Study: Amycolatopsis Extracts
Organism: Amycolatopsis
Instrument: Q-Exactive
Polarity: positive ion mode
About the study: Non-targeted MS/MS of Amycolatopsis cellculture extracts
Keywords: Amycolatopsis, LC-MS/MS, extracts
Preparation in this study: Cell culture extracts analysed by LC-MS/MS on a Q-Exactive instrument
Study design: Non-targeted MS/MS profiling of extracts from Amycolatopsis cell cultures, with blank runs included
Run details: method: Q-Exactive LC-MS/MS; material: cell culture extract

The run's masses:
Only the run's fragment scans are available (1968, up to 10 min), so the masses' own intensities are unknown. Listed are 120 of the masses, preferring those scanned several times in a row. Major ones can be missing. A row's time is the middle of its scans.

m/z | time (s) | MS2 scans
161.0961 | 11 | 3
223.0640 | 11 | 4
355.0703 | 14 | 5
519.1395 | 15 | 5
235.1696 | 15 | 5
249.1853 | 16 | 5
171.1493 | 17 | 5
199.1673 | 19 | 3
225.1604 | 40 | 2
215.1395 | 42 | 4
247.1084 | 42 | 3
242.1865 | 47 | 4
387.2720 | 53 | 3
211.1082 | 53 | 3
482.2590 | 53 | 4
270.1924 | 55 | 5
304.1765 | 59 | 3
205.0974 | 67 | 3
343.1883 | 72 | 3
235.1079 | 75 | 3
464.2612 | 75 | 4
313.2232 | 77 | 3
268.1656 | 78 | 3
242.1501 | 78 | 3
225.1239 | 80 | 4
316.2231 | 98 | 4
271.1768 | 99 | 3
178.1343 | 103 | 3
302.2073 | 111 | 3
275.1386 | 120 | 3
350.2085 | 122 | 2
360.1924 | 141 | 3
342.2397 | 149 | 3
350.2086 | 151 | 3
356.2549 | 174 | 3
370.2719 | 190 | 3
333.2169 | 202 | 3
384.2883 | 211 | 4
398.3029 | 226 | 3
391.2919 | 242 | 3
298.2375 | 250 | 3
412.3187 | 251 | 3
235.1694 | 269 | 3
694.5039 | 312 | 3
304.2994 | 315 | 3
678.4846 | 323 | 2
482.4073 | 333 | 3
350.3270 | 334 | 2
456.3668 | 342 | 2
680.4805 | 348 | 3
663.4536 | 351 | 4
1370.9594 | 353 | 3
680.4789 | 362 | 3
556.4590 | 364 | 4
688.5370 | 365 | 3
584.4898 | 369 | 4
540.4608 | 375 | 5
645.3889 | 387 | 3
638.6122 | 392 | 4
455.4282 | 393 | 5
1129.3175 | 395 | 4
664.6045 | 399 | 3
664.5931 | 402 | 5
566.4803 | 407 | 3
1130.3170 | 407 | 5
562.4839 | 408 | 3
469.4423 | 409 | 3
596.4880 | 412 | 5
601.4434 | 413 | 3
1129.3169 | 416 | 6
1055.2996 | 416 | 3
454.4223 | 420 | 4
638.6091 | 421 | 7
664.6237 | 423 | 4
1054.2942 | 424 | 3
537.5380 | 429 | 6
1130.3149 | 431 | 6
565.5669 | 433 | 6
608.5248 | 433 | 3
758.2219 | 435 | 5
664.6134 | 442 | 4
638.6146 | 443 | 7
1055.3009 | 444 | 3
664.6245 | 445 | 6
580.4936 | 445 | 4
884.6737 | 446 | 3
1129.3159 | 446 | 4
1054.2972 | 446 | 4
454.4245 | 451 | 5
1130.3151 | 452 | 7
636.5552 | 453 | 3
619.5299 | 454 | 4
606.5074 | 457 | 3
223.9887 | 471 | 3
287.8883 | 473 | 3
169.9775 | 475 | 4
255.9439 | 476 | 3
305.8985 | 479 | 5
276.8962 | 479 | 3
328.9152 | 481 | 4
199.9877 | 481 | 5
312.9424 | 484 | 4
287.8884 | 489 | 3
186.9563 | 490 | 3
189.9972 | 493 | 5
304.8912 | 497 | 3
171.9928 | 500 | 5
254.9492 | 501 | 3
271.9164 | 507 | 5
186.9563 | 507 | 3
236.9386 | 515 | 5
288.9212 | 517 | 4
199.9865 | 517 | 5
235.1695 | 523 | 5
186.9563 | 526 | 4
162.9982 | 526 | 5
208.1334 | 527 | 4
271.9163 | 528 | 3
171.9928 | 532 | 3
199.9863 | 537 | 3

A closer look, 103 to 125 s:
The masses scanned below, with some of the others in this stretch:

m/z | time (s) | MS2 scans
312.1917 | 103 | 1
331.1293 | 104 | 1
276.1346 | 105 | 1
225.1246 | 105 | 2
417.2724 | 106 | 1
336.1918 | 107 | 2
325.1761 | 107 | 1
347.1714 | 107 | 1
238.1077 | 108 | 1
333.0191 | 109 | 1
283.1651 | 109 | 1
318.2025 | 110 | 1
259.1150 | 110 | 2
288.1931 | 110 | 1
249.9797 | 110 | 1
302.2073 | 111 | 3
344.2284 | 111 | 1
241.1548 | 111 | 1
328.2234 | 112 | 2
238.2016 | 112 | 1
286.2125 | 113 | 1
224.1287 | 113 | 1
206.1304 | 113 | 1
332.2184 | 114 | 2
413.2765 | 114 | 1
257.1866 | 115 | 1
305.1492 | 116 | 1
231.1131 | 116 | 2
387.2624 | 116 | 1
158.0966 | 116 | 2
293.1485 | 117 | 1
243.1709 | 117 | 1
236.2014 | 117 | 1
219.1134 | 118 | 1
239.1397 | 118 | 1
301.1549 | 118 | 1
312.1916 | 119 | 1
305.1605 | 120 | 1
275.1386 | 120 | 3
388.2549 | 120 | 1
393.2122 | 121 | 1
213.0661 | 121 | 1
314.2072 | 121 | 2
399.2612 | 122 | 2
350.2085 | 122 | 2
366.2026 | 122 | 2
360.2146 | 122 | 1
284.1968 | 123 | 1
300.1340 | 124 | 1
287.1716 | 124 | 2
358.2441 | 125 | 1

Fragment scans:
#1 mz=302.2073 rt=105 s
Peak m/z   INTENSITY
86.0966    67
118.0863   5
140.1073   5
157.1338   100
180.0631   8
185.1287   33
Tentatively Ala-Ile-Val, CCC(C)C(NC(=O)C(C)N)C(=O)NC(C(=O)O)C(C)C or a related isomer (C14H27N3O4, [M+H]+). (p = 0.58).
Fragment ions:
  86.0966 C5H12N+
  118.0863 C5H12NO2+ loss of C9H16N2O2
  140.1073 C8H14NO+ loss of C6H14N2O3
  157.1338 C8H17N2O+ loss of C6H11NO3
  185.1287 C9H17N2O2+ loss of C5H11NO2

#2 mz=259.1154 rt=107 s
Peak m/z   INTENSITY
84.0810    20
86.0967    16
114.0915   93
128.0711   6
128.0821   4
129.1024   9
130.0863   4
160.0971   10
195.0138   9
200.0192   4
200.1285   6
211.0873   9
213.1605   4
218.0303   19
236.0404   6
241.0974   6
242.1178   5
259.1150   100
By mass alone: 129.1024 C6H13N2O+, 128.0711 C6H10NO2+, 114.0915 C6H12NO+, 86.0967 C5H12N+, 84.0810 C5H10N+. Possible markers: 86.0967 (leucine or isoleucine immonium), 84.0810 (lysine or pipecolate immonium). Tentative formulas, best first: C8H15N6O4+ 0.15. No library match.

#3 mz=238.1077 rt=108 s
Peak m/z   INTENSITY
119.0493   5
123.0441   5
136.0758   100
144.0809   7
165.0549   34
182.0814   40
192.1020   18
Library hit: CCC(=O)NC(Cc1ccc(O)cc1)C(=O)O; C12H15NO4; [M+H]+.
Fragment ions:
  119.0493 C8H7O+ loss of C4H9NO3
  123.0441 C7H7O2+ loss of C5H9NO2
  136.0758 C8H10NO+ tyrosine immonium
  165.0549 C9H9O3+ (*C(Cc1ccc(O)cc1)C(=O)O)
  182.0814 C9H12NO3+ (*NC(Cc1ccc(O)cc1)C(=O)O)
  192.1020 C11H14NO2+ loss of CH2O2

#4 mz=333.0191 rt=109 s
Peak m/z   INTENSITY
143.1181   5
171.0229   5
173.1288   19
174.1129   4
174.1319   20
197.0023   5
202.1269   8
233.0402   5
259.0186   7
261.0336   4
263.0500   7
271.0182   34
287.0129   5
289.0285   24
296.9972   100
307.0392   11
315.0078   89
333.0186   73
Tentative composition C11H7F6O5+. (p = 0.58).
Fragment ions:
  197.0023 C7H2F5O+ loss of C4H5FO4
  233.0402 C8H7F6O+ loss of C3O4
  259.0186 C9H5F6O2+ loss of C2H2O3
  261.0336 C9H7F6O2+ loss of C2O3
  271.0182 C10H5F6O2+ loss of CH2O3
  287.0129 C10H5F6O3+ loss of CH2O2
  289.0285 C10H7F6O3+ loss of CO2
  296.9972 C11H3F6O3+ loss of 2 H2O
  315.0078 C11H5F6O4+ loss of H2O
  333.0186 precursor
Structure candidates for C11H6F6O5 [M+H]+, most likely first:
  O=C(O)c1ccc(C(O)(C(F)(F)F)C(F)(F)F)cc1C(=O)O (0.08)
  4-(1,2,2,3,3,3-hexafluoropropoxy)phthalic acid, O=C(O)c1ccc(OC(F)C(F)(F)C(F)(F)F)cc1C(=O)O (0.05)
  4-(1,1,2,3,3,3-hexafluoro-2-hydroxypropyl)phthalic acid, O=C(O)c1ccc(C(F)(F)C(O)(F)C(F)(F)F)cc1C(=O)O (0.05)
  other (0.82)

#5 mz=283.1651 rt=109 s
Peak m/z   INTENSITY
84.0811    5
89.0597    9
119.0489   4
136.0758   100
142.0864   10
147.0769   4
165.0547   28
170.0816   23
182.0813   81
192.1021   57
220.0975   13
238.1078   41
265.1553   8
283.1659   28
Tentative composition C14H23N2O4+. (p = 0.72). Class: Carboxylic acids and derivatives.
Fragment ions:
  84.0811 C5H10N+ loss of C9H13NO4
  119.0489 C8H7O+ loss of C6H16N2O3
  136.0758 C8H10NO+ loss of C6H13NO3
  142.0864 C7H12NO2+ loss of C7H11NO2
  147.0769 C5H11N2O3+ loss of C9H12O
  165.0547 C9H9O3+ loss of C5H14N2O
  170.0816 C8H12NO3+ loss of C6H11NO
  182.0813 C9H12NO3+ loss of C5H11NO
  192.1021 C11H14NO2+ loss of C3H9NO2
  220.0975 C12H14NO3+
  238.1078 C12H16NO4+ loss of C2H7N
  265.1553 C14H21N2O3+ loss of H2O
  283.1659 precursor
Structure candidates for C14H19NO4 [M+NH4]+, most likely first:
  3-(4-hydroxyphenyl)-2-(pentanoylamino)propanoic acid, CCCCC(=O)NC(Cc1ccc(O)cc1)C(=O)O (in silico) (0.14)
  3-(4-hydroxyphenyl)-2-(3-methylbutanoylamino)propanoic acid, CC(C)CC(=O)NC(Cc1ccc(O)cc1)C(=O)O (0.09)
  other (0.77)

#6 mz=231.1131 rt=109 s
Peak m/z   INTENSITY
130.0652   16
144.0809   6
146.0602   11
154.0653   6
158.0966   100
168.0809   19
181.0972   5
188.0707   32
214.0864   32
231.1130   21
Putatively Tetrahydroharman-3-carboxylic acid (C13H14N2O2, [M+H]+): CC1NC(C(=O)O)Cc2c1[nH]c1ccccc21. (Harmala alkaloids).
Fragment ions:
  130.0652 C9H8N+ indolylmethyl (quinolinium)
  144.0809 C10H10N+ loss of C3H5NO2
  146.0602 C9H8NO+ loss of C4H7NO
  154.0653 C11H8N+ loss of C2H7NO2
  158.0966 C11H12N+ loss of C2H3NO2
  168.0809 C12H10N+ loss of CH5NO2
  188.0707 C11H10NO2+ loss of C2H5N
  214.0864 C13H12NO2+ loss of NH3
  231.1130 precursor

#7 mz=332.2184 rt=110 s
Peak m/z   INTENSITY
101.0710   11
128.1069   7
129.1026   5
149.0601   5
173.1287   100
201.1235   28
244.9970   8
Ion C15H30N3O5+, likely [M+H]+ of C15H29N3O5; structure open. (p = 0.97).
Fragment ions:
  101.0710 C4H9N2O+
  128.1069 C7H14NO+
  129.1026 C6H13N2O+
  149.0601 C9H9O2+
  173.1287 C8H17N2O2+ loss of C7H13NO3
  201.1235 C9H17N2O3+ loss of C6H13NO2
Structure candidates for C15H29N3O5 [M+H]+, most likely first:
  Thr-Val-Leu, CC(C)CC(NC(=O)C(NC(=O)C(N)C(C)O)C(C)C)C(=O)O (0.21)
  Thr-Val-Ile, CCC(C)C(NC(=O)C(NC(=O)C(N)C(C)O)C(C)C)C(=O)O (0.09)
  other (0.70)

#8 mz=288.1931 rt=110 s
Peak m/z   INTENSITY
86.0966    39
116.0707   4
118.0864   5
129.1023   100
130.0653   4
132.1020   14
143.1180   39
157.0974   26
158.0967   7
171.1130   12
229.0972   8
Ion C13H26N3O4+, likely [M+H]+ of C13H25N3O4; structure open. (p = 0.97).
Fragment ions:
  86.0966 C5H12N+
  116.0707 C5H10NO2+ loss of C8H16N2O2
  118.0864 C5H12NO2+ loss of C8H14N2O2
  129.1023 C6H13N2O+ loss of C7H13NO3
  130.0653 C9H8N+
  132.1020 C6H14NO2+ loss of C7H12N2O2
  143.1180 C7H15N2O+ loss of C6H11NO3
  157.0974 C7H13N2O2+ loss of C6H13NO2
  158.0967 C11H12N+
  171.1130 C8H15N2O2+ loss of C5H11NO2
Structure candidates for C13H25N3O4 [M+H]+, most likely first:
  Gly-Val-Leu, CC(C)CC(NC(=O)C(NC(=O)CN)C(C)C)C(=O)O (0.10)
  Gly-Leu-Val, CC(C)CC(NC(=O)CN)C(=O)NC(C(=O)O)C(C)C (0.08)
  Leu-Gly-Val, CC(C)CC(N)C(=O)NCC(=O)NC(C(=O)O)C(C)C (0.07)
  Gly-Ile-Val, CCC(C)C(NC(=O)CN)C(=O)NC(C(=O)O)C(C)C (0.06)
  Gly-Val-Ile, CCC(C)C(NC(=O)C(NC(=O)CN)C(C)C)C(=O)O (0.05)
  other (0.64)

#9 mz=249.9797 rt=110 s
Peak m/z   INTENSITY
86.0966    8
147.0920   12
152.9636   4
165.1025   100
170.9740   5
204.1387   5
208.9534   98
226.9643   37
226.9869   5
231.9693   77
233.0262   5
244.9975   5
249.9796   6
Mass differences fit H2O to 231.9693. No formula scored well. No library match.

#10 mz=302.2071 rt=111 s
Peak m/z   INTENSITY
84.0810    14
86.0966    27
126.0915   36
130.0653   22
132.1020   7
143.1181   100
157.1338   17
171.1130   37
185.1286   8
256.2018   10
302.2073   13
Ion C14H28N3O4+, likely [M+H]+ of C14H27N3O4; structure open. (p = 0.97).
Fragment ions:
  84.0810 C5H10N+
  86.0966 C5H12N+
  126.0915 C7H12NO+ loss of C7H16N2O3
  130.0653 C9H8N+
  132.1020 C6H14NO2+ loss of C8H14N2O2
  143.1181 C7H15N2O+ loss of C7H13NO3
  157.1338 C8H17N2O+ loss of C6H11NO3
  171.1130 C8H15N2O2+ loss of C6H13NO2
  185.1286 C9H17N2O2+ loss of C5H11NO2
  256.2018 C13H26N3O2+ loss of CH2O2
  302.2073 precursor

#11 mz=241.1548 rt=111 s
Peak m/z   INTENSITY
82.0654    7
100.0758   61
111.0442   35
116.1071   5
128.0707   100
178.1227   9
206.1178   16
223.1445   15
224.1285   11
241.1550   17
The ion is C12H21N2O3+. (p = 1.00).
Fragment ions:
  82.0654 C5H8N+ loss of C7H13NO3
  100.0758 C5H10NO+ loss of C7H11NO2
  111.0442 C6H7O2+ loss of C6H14N2O
  116.1071 C6H14NO+ loss of C6H7NO2
  128.0707 C6H10NO2+ loss of C6H11NO
  178.1227 C11H16NO+ loss of CH5NO2
  206.1178 C12H16NO2+ loss of H2O + NH3
  223.1445 C12H19N2O2+ loss of H2O
  224.1285 C12H18NO3+ loss of NH3
  241.1550 precursor

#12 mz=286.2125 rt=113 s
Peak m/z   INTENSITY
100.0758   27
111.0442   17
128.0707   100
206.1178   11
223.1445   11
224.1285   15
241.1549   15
Tentative composition C14H28N3O3+. Another ion of the same compound would help confirm this. (p = 0.57).
Fragment ions:
  100.0758 C5H10NO+ loss of C9H18N2O2
  111.0442 C6H7O2+ loss of C8H21N3O
  128.0707 C6H10NO2+ loss of C8H18N2O
  223.1445 C12H19N2O2+
  241.1549 C12H21N2O3+ loss of C2H7N

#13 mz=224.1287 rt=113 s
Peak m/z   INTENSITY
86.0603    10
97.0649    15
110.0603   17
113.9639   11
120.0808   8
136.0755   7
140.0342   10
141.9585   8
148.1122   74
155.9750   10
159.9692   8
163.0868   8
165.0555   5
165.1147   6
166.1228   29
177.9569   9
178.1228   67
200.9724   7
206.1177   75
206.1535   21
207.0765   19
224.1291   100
The ion is C12H18NO3+. (p = 0.98).
Fragment ions:
  86.0603 C4H8NO+ loss of C8H10O2
  97.0649 C6H9O+ loss of C6H9NO2
  110.0603 C6H8NO+ loss of C6H10O2
  120.0808 C8H10N+ loss of C4H8O3
  136.0755 C8H10NO+ loss of C4H8O2
  140.0342 C6H6NO3+ loss of C6H12
  148.1122 C10H14N+ loss of C2H4O3
  165.0555 C9H9O3+ loss of C3H9N
  166.1228 C10H16NO+ loss of C2H2O2
  178.1228 C11H16NO+ loss of CH2O2
  206.1177 C12H16NO2+ loss of H2O
  224.1291 precursor

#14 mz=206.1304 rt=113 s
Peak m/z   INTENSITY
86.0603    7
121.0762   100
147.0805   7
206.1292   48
Ion C11H16N3O+, likely [M+H]+ of C11H15N3O; structure open. (p = 0.77).
Fragment ions:
  86.0603 C4H8NO+ loss of C7H8N2
  121.0762 C7H9N2+ loss of C4H7NO
  147.0805 C10H11O+ loss of CH5N3
  206.1292 precursor

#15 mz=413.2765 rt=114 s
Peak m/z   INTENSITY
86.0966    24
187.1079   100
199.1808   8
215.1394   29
Ion C20H37N4O5+, likely [M+H]+ of C20H36N4O5; structure open. (p = 0.98). Class: Polypeptides.
Fragment ions:
  86.0966 C5H12N+
  187.1079 C8H15N2O3+
  199.1808 C11H23N2O+
  215.1394 C10H19N2O3+ loss of C10H18N2O2

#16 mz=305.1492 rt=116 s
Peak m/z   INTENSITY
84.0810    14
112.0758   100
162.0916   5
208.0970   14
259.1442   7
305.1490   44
Ion C16H21N2O4+, likely [M+H]+ of C16H20N2O4; structure open. (p = 0.95). Class: Carboxylic acids and derivatives.
Fragment ions:
  84.0810 C5H10N+
  112.0758 C6H10NO+ loss of C10H11NO3
  162.0916 C10H12NO+ loss of C6H9NO3
  208.0970 C11H14NO3+ loss of C5H7NO
  259.1442 C15H19N2O2+ loss of CH2O2
  305.1490 precursor
Structure candidates for C16H20N2O4 [M+H]+, most likely first:
  CC(=O)N1CCCC1C(=O)NC(Cc1ccccc1)C(=O)O (0.23)
  CC(=O)NC(Cc1ccccc1)C(=O)N1CCCC1C(=O)O (0.04)
  other (0.73)

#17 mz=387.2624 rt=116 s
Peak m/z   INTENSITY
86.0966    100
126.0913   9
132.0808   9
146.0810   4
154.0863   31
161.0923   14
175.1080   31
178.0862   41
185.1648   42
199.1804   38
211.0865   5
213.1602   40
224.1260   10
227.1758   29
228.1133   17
Tentative composition C18H35N4O5+. A better scan would help confirm this. (p = 0.62).
Fragment ions:
  86.0966 C5H12N+
  126.0913 C7H12NO+
  132.0808 C9H10N+
  146.0810 C6H12NO3+
  154.0863 C8H12NO2+
  161.0923 C6H13N2O3+
  175.1080 C7H15N2O3+
  178.0862 C10H12NO2+
  185.1648 C10H21N2O+
  199.1804 C11H23N2O+ loss of C7H12N2O4
  211.0865 C13H11N2O+
  213.1602 C11H21N2O2+ loss of C7H14N2O3
  227.1758 C12H23N2O2+ loss of C6H12N2O3

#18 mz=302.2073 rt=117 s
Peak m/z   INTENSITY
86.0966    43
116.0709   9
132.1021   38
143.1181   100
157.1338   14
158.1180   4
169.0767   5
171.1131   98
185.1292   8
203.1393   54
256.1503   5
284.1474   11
Ion C14H28N3O4+, likely [M+H]+ of C14H27N3O4; structure open. (p = 0.99). Class: Polypeptides.
Fragment ions:
  86.0966 C5H12N+
  116.0709 C5H10NO2+ loss of C9H18N2O2
  132.1021 C6H14NO2+ loss of C8H14N2O2
  143.1181 C7H15N2O+ loss of C7H13NO3
  157.1338 C8H17N2O+ loss of C6H11NO3
  158.1180 C8H16NO2+ loss of C6H12N2O2
  171.1131 C8H15N2O2+ loss of C6H13NO2
  185.1292 C9H17N2O2+ loss of C5H11NO2
  203.1393 C9H19N2O3+ loss of C5H9NO
Structure candidates for C14H27N3O4 [M+H]+, most likely first:
  Val-Ala-Ile, CCC(C)C(NC(=O)C(C)NC(=O)C(N)C(C)C)C(=O)O (0.12)
  Val-Ala-Leu, CC(C)CC(NC(=O)C(C)NC(=O)C(N)C(C)C)C(=O)O (0.09)
  other (0.79)

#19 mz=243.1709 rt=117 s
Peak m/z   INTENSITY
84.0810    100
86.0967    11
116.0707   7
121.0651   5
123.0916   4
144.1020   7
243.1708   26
The ion is C12H23N2O3+. (p = 0.99). Class: Carboxylic acids and derivatives.
Fragment ions:
  84.0810 C5H10N+ loss of C7H13NO3
  86.0967 C5H12N+ loss of C7H11NO3
  116.0707 C5H10NO2+ loss of C7H13NO
  121.0651 C8H9O+
  123.0916 C7H11N2+ loss of C5H12O3
  144.1020 C7H14NO2+ loss of C5H9NO
  243.1708 precursor

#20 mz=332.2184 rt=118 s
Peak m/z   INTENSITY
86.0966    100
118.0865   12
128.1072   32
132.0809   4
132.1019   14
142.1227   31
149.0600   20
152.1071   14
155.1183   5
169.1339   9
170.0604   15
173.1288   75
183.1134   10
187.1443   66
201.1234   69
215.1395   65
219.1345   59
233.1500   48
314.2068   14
Ion C15H30N3O5+, likely [M+H]+ of C15H29N3O5; structure open. (p = 0.97). Class: Polypeptides.
Fragment ions:
  86.0966 C5H12N+
  118.0865 C5H12NO2+
  128.1072 C7H14NO+
  132.0809 C9H10N+
  132.1019 C6H14NO2+
  142.1227 C8H16NO+ loss of C7H14N2O4
  149.0600 C9H9O2+
  152.1071 C9H14NO+ loss of C6H16N2O4
  155.1183 C8H15N2O+ loss of C7H15NO4
  169.1339 C9H17N2O+ loss of C6H13NO4
  170.0604 C11H8NO+
  173.1288 C8H17N2O2+ loss of C7H13NO3
  183.1134 C9H15N2O2+ loss of C6H15NO3
  187.1443 C9H19N2O2+ loss of C6H11NO3
  201.1234 C9H17N2O3+ loss of C6H13NO2
  215.1395 C10H19N2O3+ loss of C5H11NO2
  219.1345 C9H19N2O4+ loss of C6H11NO
  233.1500 C10H21N2O4+ loss of C5H9NO
  314.2068 C15H28N3O4+ loss of H2O
Structure candidates for C15H29N3O5 [M+H]+, most likely first:
  Val-Thr-Ile, CCC(C)C(NC(=O)C(NC(=O)C(N)C(C)C)C(C)O)C(=O)O (0.08)
  Val-Thr-Leu, CC(C)CC(NC(=O)C(NC(=O)C(N)C(C)C)C(C)O)C(=O)O (0.06)
  other (0.86)

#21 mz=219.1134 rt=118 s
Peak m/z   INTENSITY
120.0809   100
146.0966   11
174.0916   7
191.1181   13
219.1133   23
The ion is C12H15N2O2+. (p = 1.00). Class: Carboxylic acids and derivatives.
Fragment ions:
  120.0809 C8H10N+ loss of C4H5NO2
  146.0966 C10H12N+ loss of C2H3NO2
  174.0916 C11H12NO+ loss of CH3NO
  191.1181 C11H15N2O+ loss of CO
  219.1133 precursor
Structure candidates for C12H14N2O2 [M+H]+, most likely first:
  Cyclo(L-Phe-Ala), CC1NC(=O)C(Cc2ccccc2)NC1=O (0.46)
  other (0.54)

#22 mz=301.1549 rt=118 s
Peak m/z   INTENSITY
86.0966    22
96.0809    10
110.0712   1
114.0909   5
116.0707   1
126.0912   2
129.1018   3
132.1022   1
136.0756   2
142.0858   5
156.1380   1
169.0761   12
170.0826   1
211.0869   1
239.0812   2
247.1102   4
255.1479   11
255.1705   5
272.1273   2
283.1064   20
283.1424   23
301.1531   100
By mass alone: 116.0707 C5H10NO2+, 96.0809 C6H10N+, 86.0966 C5H12N+. Possible markers: 86.0966 (leucine or isoleucine immonium). No formula scored well. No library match.

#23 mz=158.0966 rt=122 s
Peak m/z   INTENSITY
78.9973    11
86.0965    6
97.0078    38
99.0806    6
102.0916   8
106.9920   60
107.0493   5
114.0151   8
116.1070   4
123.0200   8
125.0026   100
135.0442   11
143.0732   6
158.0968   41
The ion is C11H12N+. May be an in-source fragment. Some main peaks are unassigned, so the spectrum may be mixed.

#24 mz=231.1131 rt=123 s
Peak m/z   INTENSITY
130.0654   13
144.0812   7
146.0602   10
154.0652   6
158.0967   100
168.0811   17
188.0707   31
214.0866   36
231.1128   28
Level 2: Tetrahydroharman-3-carboxylic acid | C13H14N2O2 | [M+H]+ | CC1NC(C(=O)O)Cc2c1[nH]c1ccccc21. Compound class: Alkaloids and derivatives > Harmala alkaloids.
Fragment ions:
  130.0654 C9H8N+ indolylmethyl (quinolinium)
  144.0812 C10H10N+ loss of C3H5NO2
  146.0602 C9H8NO+ loss of C4H7NO
  154.0652 C11H8N+ loss of C2H7NO2
  158.0967 C11H12N+ loss of C2H3NO2
  168.0811 C12H10N+ loss of CH5NO2
  188.0707 C11H10NO2+ loss of C2H5N
  214.0866 C13H12NO2+ loss of NH3
  231.1128 precursor

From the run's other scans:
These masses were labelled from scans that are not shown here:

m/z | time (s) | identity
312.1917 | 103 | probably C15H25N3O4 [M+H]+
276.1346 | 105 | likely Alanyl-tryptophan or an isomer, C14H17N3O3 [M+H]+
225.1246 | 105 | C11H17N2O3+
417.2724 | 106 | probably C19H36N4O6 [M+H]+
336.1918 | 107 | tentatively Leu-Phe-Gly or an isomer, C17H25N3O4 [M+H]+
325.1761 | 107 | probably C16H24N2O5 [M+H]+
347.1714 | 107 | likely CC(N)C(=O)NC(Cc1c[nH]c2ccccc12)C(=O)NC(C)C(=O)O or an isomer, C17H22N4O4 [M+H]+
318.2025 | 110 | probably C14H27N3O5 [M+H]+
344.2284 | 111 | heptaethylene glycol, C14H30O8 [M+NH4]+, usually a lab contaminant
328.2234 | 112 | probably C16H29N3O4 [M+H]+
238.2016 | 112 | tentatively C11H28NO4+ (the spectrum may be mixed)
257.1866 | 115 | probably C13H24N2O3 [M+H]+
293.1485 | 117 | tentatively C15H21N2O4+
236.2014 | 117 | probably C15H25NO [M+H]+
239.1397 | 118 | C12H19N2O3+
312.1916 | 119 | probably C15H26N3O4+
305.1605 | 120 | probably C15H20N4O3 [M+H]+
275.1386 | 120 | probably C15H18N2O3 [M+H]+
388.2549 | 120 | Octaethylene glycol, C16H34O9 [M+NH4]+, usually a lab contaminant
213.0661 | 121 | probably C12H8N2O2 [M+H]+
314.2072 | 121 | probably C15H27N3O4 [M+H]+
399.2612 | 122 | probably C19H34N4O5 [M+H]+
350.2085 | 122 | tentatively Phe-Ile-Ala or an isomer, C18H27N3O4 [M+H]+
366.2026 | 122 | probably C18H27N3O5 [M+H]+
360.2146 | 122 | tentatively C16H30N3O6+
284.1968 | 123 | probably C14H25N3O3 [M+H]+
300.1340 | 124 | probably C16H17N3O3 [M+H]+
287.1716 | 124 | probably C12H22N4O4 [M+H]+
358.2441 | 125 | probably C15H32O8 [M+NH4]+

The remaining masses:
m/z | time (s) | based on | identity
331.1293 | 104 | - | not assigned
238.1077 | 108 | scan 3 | putatively CCC(=O)NC(Cc1ccc(O)cc1)C(=O)O, C12H15NO4 [M+H]+
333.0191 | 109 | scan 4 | tentatively C11H7F6O5+
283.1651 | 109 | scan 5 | tentatively C14H23N2O4+
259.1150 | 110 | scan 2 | not assigned
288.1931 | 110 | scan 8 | probably C13H25N3O4 [M+H]+
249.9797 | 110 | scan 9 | not assigned
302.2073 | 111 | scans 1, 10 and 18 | tentatively Ala-Ile-Val or an isomer, C14H27N3O4 [M+H]+
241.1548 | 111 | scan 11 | C12H21N2O3+
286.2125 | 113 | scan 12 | tentatively C14H28N3O3+
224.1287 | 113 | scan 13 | C12H18NO3+
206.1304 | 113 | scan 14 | probably C11H15N3O [M+H]+
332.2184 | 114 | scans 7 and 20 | probably C15H29N3O5 [M+H]+
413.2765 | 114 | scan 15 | probably C20H36N4O5 [M+H]+
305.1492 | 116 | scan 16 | probably C16H20N2O4 [M+H]+
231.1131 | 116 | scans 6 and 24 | putatively Tetrahydroharman-3-carboxylic acid, C13H14N2O2 [M+H]+
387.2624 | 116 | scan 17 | tentatively C18H35N4O5+
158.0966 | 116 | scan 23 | probably C11H12N+ (the spectrum may be mixed)
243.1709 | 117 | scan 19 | C12H23N2O3+
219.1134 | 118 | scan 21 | C12H15N2O2+
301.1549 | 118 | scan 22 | not assigned
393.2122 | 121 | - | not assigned